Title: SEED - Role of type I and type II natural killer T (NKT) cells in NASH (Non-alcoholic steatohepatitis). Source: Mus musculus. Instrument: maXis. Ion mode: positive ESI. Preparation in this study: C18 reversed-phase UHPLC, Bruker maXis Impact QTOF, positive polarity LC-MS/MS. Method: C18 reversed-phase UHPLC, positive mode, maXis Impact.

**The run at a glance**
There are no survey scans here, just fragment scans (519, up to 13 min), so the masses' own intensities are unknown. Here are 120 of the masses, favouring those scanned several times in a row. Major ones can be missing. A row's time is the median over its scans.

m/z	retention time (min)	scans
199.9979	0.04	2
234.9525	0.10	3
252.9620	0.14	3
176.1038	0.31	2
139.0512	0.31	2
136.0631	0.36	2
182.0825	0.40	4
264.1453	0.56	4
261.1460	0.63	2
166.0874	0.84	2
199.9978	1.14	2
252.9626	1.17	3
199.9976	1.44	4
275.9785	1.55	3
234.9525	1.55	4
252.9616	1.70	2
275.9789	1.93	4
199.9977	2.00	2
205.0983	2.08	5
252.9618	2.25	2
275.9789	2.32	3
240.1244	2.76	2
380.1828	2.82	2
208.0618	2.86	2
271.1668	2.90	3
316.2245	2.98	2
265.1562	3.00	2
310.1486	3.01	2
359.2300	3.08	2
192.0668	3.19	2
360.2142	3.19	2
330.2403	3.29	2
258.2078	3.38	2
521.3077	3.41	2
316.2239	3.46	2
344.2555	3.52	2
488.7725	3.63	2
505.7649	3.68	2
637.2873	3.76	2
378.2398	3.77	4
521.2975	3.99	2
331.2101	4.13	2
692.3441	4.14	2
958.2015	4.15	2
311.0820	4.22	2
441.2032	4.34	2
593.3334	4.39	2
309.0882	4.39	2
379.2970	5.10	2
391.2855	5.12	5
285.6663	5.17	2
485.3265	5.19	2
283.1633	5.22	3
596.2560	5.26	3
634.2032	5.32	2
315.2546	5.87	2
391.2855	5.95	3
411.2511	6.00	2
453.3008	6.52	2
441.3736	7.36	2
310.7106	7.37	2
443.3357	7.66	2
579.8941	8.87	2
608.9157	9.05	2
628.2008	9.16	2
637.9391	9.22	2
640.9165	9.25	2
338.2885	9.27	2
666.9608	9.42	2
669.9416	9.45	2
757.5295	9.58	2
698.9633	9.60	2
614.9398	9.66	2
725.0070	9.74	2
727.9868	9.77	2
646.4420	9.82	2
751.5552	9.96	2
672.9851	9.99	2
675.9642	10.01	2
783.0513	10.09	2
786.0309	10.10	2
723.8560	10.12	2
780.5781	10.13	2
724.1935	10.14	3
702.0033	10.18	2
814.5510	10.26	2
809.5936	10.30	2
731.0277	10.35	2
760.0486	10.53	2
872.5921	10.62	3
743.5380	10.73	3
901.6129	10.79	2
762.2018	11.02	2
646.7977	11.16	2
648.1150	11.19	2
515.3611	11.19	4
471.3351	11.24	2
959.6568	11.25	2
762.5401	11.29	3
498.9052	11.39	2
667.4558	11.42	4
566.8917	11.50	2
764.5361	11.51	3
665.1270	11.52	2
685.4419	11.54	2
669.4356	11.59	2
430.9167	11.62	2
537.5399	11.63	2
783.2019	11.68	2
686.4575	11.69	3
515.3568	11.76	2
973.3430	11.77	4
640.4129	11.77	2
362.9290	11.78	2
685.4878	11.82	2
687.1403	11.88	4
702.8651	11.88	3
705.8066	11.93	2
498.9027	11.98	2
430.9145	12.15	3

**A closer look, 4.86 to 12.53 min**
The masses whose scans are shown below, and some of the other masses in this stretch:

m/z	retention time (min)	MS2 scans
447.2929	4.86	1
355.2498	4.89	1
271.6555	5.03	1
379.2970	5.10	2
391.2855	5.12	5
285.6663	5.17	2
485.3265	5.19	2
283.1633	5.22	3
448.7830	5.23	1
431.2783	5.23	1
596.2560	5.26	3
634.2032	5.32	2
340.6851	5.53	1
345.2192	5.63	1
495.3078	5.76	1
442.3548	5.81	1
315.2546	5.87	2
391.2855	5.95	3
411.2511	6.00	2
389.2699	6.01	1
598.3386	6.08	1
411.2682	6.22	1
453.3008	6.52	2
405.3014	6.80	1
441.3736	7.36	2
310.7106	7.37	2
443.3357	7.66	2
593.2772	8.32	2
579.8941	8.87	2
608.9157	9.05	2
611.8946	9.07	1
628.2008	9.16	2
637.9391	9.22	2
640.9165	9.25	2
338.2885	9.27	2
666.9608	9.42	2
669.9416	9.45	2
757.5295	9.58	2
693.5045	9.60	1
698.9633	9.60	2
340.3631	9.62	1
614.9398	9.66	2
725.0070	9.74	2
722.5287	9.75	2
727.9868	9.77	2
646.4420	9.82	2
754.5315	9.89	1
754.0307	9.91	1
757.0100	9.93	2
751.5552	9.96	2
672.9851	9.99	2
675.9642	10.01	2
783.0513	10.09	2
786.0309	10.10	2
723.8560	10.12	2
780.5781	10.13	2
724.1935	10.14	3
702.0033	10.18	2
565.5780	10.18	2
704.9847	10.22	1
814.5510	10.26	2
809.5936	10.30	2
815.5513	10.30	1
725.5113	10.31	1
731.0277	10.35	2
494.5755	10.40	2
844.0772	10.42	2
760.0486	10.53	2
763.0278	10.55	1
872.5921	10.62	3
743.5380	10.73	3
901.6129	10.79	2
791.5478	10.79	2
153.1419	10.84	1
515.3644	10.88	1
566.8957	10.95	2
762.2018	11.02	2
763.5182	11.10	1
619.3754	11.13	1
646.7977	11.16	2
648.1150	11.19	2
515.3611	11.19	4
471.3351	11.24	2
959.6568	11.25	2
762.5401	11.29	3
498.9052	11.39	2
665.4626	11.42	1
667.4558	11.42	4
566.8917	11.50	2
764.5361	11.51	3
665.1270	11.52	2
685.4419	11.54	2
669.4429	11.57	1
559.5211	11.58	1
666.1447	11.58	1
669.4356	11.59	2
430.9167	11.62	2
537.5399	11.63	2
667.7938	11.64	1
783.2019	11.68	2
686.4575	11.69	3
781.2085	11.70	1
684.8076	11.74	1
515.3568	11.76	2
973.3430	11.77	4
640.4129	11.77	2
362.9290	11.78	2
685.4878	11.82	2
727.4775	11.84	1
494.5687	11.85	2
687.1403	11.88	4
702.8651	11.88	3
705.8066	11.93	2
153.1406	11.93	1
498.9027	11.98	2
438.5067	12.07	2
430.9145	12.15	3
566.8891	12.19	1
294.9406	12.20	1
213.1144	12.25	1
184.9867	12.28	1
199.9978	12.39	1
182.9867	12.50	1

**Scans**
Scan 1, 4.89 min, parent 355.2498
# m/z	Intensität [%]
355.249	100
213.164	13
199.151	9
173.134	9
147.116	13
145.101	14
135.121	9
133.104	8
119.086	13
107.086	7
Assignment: Tentative composition C20H35O5+. This scan alone may not settle the call.

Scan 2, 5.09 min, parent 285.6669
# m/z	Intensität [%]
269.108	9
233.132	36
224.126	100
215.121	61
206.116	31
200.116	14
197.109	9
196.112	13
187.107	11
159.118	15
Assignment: No formula scored well. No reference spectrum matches.

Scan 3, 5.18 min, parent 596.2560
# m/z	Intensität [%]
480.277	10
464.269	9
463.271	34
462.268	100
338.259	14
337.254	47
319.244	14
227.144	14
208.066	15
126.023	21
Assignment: Assigned product ions: 337.254 C24H33O+, 227.144 C16H19O+, 208.066 C7H14NO4S+, 126.023 C2H8NO3S+. Tentatively 3-Sulfocholyltaurine, CC(CCC(=O)NCCS(=O)(=O)O)C1CCC2C3C(O)CC4CC(OS(=O)(=O)O)CCC4(C)C3CC(O)C12C or a related isomer (C26H45NO10S2, [M+H]+). Likely class: Steroids and steroid derivatives.
Chance of each structure for C26H45NO10S2 [M+H]+: 3-Sulfocholyltaurine, CC(CCC(=O)NCCS(=O)(=O)O)C1CCC2C3C(O)CC4CC(OS(=O)(=O)O)CCC4(C)C3CC(O)C12C (40%); CC(CCC(=O)NCCS(=O)(=O)O)C1CCC2C3C(OS(=O)(=O)O)CC4CC(O)CCC4(C)C3CC(O)C12C (13%); CC(CCC(=O)NCCS(=O)(=O)O)C1CCC2C3C(OS(=O)(=O)O)C(O)C4CC(O)CCC4(C)C3CCC12C (6%); not listed (41%)

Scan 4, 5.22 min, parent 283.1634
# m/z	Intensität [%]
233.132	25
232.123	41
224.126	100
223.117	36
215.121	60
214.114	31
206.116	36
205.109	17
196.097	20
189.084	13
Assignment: No formula scored well. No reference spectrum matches.

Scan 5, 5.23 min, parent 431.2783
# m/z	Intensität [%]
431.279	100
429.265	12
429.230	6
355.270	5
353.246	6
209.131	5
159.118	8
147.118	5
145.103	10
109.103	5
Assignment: Assigned product ions: 353.246 C22H34NaO2+, 159.118 C12H15+, 145.103 C11H13+. Tentative composition C24H40NaO5+.

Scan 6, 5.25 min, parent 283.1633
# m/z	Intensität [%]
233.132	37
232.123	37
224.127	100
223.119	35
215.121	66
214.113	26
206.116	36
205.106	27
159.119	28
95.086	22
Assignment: Small ions: 95.086 C7H11+. No formula scored well. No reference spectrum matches.

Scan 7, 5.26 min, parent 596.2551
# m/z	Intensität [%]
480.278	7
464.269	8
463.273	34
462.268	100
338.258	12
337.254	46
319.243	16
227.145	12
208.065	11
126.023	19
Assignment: Peaks explained: 337.254 C24H33O+, 319.243 C24H31+, 126.023 C2H8NO3S+. Tentatively 3-Sulfocholyltaurine, CC(CCC(=O)NCCS(=O)(=O)O)C1CCC2C3C(O)CC4CC(OS(=O)(=O)O)CCC4(C)C3CC(O)C12C or a related isomer (C26H45NO10S2, [M+H]+). Likely class: Steroids and steroid derivatives.
Chance of each structure for C26H45NO10S2 [M+H]+: 3-Sulfocholyltaurine, CC(CCC(=O)NCCS(=O)(=O)O)C1CCC2C3C(O)CC4CC(OS(=O)(=O)O)CCC4(C)C3CC(O)C12C (40%); CC(CCC(=O)NCCS(=O)(=O)O)C1CCC2C3C(OS(=O)(=O)O)CC4CC(O)CCC4(C)C3CC(O)C12C (13%); CC(CCC(=O)NCCS(=O)(=O)O)C1CCC2C3C(OS(=O)(=O)O)C(O)C4CC(O)CCC4(C)C3CCC12C (6%); not listed (41%)

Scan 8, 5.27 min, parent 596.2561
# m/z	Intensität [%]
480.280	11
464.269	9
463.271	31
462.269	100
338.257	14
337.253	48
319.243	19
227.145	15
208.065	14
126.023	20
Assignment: Assigned product ions: 337.253 C24H33O+, 319.243 C24H31+, 227.145 C16H19O+, 126.023 C2H8NO3S+. Tentatively 3-Sulfocholyltaurine, CC(CCC(=O)NCCS(=O)(=O)O)C1CCC2C3C(O)CC4CC(OS(=O)(=O)O)CCC4(C)C3CC(O)C12C or a related isomer (C26H45NO10S2, [M+H]+). Likely class: Steroids and steroid derivatives.
Chance of each structure for C26H45NO10S2 [M+H]+: 3-Sulfocholyltaurine, CC(CCC(=O)NCCS(=O)(=O)O)C1CCC2C3C(O)CC4CC(OS(=O)(=O)O)CCC4(C)C3CC(O)C12C (40%); CC(CCC(=O)NCCS(=O)(=O)O)C1CCC2C3C(OS(=O)(=O)O)CC4CC(O)CCC4(C)C3CC(O)C12C (13%); CC(CCC(=O)NCCS(=O)(=O)O)C1CCC2C3C(OS(=O)(=O)O)C(O)C4CC(O)CCC4(C)C3CCC12C (6%); not listed (41%)

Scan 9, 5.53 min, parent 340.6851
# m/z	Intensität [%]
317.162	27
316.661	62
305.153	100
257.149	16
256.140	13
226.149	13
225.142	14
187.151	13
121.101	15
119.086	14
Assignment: No formula scored well. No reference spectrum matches.

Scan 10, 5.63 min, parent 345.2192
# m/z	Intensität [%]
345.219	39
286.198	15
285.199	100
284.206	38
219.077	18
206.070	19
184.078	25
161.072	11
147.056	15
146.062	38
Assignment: Neutral losses: C2H4O2 to 285.199. Assigned ions: 285.199 C18H25N2O+, 184.078 C12H10NO+, 146.062 C9H8NO+. C20H29N2O3+; most likely C20H28N2O3 as [M+H]+. No structure assigned.

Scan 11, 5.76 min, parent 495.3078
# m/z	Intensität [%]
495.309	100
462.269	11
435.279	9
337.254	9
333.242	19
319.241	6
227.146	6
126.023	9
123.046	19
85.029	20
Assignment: Small ions: 123.046 C7H7O2+, 85.029 C4H5O2+. No formula scored well. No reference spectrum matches.

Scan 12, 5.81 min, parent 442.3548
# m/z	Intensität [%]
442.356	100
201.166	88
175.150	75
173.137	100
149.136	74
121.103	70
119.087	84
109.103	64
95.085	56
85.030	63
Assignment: Tentative composition C25H48NO5+. This scan alone may not settle the call.

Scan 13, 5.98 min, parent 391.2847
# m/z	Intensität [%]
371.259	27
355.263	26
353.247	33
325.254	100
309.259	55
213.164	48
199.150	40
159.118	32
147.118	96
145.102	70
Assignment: Neutral losses: 2 H2O to 355.263. Assigned ions: 325.254 C23H33O+, 309.259 C23H33+, 147.118 C11H15+, 145.102 C11H13+. [M+H]+ of C24H38O4; best candidate, uncertain: 12-Ketolithocholic acid, CC(CCC(=O)O)C1CCC2C3CCC4CC(O)CCC4(C)C3CC(=O)C12C. Likely class: Steroids and steroid derivatives.
Chance of each structure for C24H38O4 [M+H]+: 12-Ketolithocholic acid, CC(CCC(=O)O)C1CCC2C3CCC4CC(O)CCC4(C)C3CC(=O)C12C (52%); 7beta-Hydroxy-12-oxo-5beta-cholan-24-oic Acid, CC(CCC(=O)O)C1CCC2C3C(O)CC4CCCCC4(C)C3CC(=O)C12C (4%); not listed (44%)

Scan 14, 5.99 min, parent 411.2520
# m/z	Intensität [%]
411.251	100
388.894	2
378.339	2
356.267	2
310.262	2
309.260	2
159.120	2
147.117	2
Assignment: Tentative composition C24H36NaO4+. This scan alone may not settle the call.

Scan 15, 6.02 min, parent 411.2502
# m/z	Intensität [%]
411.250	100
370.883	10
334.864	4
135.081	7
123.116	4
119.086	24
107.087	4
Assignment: Tentative composition C24H36NaO4+. This scan alone may not settle the call.

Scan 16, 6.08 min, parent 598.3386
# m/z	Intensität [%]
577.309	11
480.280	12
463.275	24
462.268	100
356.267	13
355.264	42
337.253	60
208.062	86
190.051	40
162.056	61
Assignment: Ranked ion formulas (unconfirmed): C27H53NO11P+ 0.17. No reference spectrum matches.

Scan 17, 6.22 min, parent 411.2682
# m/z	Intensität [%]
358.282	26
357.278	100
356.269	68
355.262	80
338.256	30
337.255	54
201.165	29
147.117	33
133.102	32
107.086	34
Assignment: Small ions: 133.102 C10H13+, 107.086 C8H11+. No formula scored well. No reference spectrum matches.

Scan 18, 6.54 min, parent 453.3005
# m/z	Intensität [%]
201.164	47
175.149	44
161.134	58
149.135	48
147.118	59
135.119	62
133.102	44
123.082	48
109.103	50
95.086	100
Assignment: Fragments: 161.134 C12H17+, 147.118 C11H15+, 135.119 C10H15+, 95.086 C7H11+. Tentative composition C29H41O4+.

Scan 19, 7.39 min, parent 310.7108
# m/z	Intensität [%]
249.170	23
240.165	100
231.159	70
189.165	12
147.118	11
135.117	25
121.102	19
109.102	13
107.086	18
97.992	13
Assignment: Small ions: 109.102 C8H13+. No formula scored well. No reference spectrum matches.

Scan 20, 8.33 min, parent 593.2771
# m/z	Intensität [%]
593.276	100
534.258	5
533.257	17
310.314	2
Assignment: Neutral losses: C2H4O2 to 533.257. Tentative composition C32H42NaO9+.

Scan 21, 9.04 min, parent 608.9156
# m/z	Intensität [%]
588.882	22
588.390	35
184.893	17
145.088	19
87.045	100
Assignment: Reads as siloxane background ion. This scan alone may not settle the call.

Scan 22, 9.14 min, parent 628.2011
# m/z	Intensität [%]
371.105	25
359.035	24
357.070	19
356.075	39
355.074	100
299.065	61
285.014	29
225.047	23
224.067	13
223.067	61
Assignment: Reads as siloxane background ion.

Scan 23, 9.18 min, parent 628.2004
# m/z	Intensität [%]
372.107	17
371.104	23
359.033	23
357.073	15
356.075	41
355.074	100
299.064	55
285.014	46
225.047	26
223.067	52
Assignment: Reads as siloxane background ion.

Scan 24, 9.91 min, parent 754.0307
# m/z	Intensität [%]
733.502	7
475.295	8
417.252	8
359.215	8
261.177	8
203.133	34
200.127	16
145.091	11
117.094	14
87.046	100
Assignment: Small ions: 87.046 C4H7O2+. No formula scored well. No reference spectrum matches.

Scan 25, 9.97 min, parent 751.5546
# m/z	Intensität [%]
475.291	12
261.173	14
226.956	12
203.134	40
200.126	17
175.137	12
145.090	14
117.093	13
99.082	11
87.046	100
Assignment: Small ions: 117.093 C6H13O2+, 99.082 C6H11O+. No formula scored well. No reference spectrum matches.

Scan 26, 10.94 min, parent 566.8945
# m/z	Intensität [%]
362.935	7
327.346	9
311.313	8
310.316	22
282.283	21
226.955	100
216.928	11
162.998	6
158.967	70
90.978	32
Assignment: Probably not a sample metabolite as such: salt cluster ion, C8O8F12Na5+.

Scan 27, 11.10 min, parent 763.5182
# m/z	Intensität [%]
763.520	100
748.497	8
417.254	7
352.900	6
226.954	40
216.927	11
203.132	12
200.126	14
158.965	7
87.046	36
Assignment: No formula scored well. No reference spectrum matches.

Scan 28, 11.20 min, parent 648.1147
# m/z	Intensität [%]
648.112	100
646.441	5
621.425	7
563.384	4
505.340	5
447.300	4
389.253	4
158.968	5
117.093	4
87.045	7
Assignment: Reads as inorganic or metal-containing ion. This scan alone may not settle the call.

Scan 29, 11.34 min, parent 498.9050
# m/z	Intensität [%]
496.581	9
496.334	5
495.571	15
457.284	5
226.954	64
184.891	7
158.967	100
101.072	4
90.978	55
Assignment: Reads as salt cluster ion.

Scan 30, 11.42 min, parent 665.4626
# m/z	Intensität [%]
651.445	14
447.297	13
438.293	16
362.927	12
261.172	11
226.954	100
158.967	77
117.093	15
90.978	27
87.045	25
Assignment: Small ions: 117.093 C6H13O2+, 87.045 C4H7O2+. No formula scored well. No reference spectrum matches.

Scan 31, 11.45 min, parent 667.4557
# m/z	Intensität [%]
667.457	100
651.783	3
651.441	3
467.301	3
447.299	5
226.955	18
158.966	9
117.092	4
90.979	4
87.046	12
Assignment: Small ions: 87.046 C4H7O2+. No formula scored well. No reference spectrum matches.

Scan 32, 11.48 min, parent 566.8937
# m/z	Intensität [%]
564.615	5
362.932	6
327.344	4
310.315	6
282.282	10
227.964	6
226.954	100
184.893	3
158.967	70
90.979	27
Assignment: Reads as inorganic or metal-containing ion.

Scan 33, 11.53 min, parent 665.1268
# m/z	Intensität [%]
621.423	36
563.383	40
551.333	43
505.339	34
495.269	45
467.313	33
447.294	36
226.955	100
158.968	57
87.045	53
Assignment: Small ions: 87.045 C4H7O2+. No formula scored well. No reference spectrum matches.

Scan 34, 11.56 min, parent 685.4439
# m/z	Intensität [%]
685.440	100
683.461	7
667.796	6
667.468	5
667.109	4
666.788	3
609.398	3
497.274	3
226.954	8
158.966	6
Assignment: Tentative composition C42H63NaO4P+. This ion alone may not settle the call.

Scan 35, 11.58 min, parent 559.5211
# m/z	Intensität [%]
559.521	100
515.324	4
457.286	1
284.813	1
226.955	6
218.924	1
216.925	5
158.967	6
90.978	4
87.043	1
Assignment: Ion formula C34H68N2NaO2+; adduct and structure open. This ion alone may not settle the call.

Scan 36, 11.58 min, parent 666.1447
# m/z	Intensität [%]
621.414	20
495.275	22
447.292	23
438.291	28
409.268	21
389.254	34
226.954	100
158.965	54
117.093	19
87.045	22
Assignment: Small ions: 117.093 C6H13O2+, 87.045 C4H7O2+. No formula scored well. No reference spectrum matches.

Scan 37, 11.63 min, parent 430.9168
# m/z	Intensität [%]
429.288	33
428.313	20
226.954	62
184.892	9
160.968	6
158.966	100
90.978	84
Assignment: Reads as salt cluster ion.

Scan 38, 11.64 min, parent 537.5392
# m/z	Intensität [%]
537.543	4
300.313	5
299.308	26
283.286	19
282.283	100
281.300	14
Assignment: Fragments: 299.308 C18H39N2O+, 282.283 C18H36NO+. Tentatively N-[2-(hexadecanoylamino)ethyl]hexadecanamide, CCCCCCCCCCCCCCCC(=O)NCCNC(=O)CCCCCCCCCCCCCCC or a related isomer (C34H68N2O2, [M+H]+). Likely class: Fatty Acyls.

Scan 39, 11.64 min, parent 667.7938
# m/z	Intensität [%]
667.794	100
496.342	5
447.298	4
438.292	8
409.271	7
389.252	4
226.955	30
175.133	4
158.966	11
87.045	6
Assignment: Reads as inorganic or metal-containing ion. This scan alone may not settle the call.

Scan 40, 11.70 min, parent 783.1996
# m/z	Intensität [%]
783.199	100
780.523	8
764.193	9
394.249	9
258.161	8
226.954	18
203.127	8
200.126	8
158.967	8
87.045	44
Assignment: Small ions: 87.045 C4H7O2+. No formula scored well. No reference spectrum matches.

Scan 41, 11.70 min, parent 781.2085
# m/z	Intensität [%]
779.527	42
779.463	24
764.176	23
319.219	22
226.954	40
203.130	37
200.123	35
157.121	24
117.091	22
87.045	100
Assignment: Small ions: 87.045 C4H7O2+. No formula scored well. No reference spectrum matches.

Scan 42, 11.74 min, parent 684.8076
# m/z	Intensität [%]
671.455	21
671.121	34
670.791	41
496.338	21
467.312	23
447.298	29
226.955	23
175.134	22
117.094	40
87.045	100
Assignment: Reads as inorganic or metal-containing ion. This scan alone may not settle the call.

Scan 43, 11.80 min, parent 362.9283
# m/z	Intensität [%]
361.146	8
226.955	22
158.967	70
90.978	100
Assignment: Reads as salt cluster ion.

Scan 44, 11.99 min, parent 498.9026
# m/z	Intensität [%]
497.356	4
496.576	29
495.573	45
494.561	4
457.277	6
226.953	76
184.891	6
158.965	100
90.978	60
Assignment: Reads as salt cluster ion.

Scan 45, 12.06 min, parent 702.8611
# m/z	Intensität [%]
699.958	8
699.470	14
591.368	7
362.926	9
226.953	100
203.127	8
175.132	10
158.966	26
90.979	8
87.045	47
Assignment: Reads as salt cluster ion. This scan alone may not settle the call.

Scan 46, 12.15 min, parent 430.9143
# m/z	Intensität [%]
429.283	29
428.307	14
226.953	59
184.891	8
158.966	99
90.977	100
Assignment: Reads as salt cluster ion.

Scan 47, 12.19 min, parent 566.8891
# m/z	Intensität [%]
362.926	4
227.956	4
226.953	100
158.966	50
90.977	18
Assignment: Reads as salt cluster ion.

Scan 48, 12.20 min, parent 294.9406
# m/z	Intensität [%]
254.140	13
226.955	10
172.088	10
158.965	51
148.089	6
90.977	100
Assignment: Reads as salt cluster ion.

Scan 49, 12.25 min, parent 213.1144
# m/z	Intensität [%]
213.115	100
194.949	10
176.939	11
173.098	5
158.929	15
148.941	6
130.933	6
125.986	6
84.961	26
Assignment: Tentative composition C12H13N4+. This scan alone may not settle the call.

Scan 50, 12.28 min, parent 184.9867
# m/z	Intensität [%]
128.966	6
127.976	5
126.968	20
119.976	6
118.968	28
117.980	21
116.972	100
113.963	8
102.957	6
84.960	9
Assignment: Reads as inorganic or metal-containing ion.

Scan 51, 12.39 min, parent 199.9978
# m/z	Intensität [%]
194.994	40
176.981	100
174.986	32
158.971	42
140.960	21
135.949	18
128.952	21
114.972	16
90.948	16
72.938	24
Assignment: Reads as inorganic or metal-containing ion.

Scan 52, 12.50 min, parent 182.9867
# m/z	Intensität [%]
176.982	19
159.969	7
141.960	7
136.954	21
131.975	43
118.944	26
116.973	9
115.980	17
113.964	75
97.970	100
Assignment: Reads as inorganic or metal-containing ion.

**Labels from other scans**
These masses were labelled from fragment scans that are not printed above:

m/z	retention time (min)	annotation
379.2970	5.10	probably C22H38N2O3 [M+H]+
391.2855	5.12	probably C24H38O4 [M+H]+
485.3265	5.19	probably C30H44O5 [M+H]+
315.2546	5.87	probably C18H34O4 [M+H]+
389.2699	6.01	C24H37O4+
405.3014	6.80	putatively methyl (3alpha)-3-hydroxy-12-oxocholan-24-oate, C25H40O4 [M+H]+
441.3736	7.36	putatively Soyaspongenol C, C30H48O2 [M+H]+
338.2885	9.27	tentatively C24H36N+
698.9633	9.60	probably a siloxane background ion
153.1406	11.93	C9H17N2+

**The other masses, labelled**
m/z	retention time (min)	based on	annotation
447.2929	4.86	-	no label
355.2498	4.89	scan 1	tentatively C20H35O5+
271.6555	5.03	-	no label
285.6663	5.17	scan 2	no label
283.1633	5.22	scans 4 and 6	no label
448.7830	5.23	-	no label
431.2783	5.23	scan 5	tentatively C24H40NaO5+
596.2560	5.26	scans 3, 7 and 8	tentatively 3-Sulfocholyltaurine or an isomer, C26H45NO10S2 [M+H]+
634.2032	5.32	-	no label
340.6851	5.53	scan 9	no label
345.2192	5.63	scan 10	probably C20H28N2O3 [M+H]+
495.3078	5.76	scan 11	no label
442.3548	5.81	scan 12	tentatively C25H48NO5+
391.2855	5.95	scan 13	tentatively 12-Ketolithocholic acid, C24H38O4 [M+H]+
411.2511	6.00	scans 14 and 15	tentatively C24H36NaO4+
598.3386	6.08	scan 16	no label
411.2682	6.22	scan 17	no label
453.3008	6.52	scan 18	tentatively C29H41O4+
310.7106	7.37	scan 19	no label
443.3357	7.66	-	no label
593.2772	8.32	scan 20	tentatively C32H42NaO9+
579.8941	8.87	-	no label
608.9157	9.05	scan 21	probably a siloxane background ion
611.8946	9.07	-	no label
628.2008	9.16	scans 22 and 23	probably a siloxane background ion
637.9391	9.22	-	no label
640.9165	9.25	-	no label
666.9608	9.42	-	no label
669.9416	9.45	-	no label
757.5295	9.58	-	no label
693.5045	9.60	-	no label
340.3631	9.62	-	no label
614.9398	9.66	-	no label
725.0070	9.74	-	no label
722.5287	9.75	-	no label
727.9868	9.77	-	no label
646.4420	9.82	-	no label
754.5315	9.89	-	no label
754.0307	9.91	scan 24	no label
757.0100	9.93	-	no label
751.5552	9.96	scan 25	no label
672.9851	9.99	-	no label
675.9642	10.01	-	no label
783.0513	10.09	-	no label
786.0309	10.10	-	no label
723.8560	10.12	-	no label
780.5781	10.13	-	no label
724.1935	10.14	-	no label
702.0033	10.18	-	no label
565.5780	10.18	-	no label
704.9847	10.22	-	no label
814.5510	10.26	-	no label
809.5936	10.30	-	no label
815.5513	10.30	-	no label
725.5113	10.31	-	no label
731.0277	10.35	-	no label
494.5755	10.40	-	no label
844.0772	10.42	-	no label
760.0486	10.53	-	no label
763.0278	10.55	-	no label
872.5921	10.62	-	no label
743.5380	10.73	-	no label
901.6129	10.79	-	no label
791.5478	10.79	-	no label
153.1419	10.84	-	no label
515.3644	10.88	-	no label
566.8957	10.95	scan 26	probably a salt cluster ion
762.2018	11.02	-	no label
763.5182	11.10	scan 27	no label
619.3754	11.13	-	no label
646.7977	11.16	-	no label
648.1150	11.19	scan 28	probably an inorganic or metal-containing ion
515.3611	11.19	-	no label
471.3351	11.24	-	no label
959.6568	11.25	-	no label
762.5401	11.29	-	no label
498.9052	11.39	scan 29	probably a salt cluster ion
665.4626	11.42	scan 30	no label
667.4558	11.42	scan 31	no label
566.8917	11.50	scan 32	probably an inorganic or metal-containing ion
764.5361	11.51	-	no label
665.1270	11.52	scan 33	no label
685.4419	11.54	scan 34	tentatively C42H63NaO4P+
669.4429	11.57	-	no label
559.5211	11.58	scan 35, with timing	probably [M+Na]+ of the molecule that gives 537.5399 (tentatively N-[2-(hexadecanoylamino)ethyl]hexadecanamide or an isomer), usually a lab contaminant
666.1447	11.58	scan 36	no label
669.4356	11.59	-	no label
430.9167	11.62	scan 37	probably a salt cluster ion
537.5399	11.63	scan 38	tentatively N-[2-(hexadecanoylamino)ethyl]hexadecanamide or an isomer, C34H68N2O2 [M+H]+, usually a lab contaminant
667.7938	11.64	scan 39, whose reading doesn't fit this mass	no label
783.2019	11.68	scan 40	no label
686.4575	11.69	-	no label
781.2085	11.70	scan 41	no label
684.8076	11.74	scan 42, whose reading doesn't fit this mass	no label
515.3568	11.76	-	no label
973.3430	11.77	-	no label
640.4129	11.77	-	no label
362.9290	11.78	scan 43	probably a salt cluster ion
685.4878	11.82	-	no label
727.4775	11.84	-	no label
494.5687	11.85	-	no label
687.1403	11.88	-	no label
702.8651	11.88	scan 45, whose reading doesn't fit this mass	no label
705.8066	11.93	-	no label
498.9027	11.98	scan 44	probably a salt cluster ion
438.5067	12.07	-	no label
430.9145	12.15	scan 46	probably a salt cluster ion
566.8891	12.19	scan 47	probably a salt cluster ion
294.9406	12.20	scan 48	probably a salt cluster ion
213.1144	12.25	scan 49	tentatively C12H13N4+
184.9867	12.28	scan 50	probably an inorganic or metal-containing ion
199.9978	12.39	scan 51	probably an inorganic or metal-containing ion
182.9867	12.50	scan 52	probably an inorganic or metal-containing ion

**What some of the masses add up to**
- At 11.63 min, 2 masses probably come from one molecule, tentatively N-[2-(hexadecanoylamino)ethyl]hexadecanamide or an isomer (C34H68N2O2), usually a lab contaminant: 537.5399 [M+H]+ and 559.5211 [M+Na]+.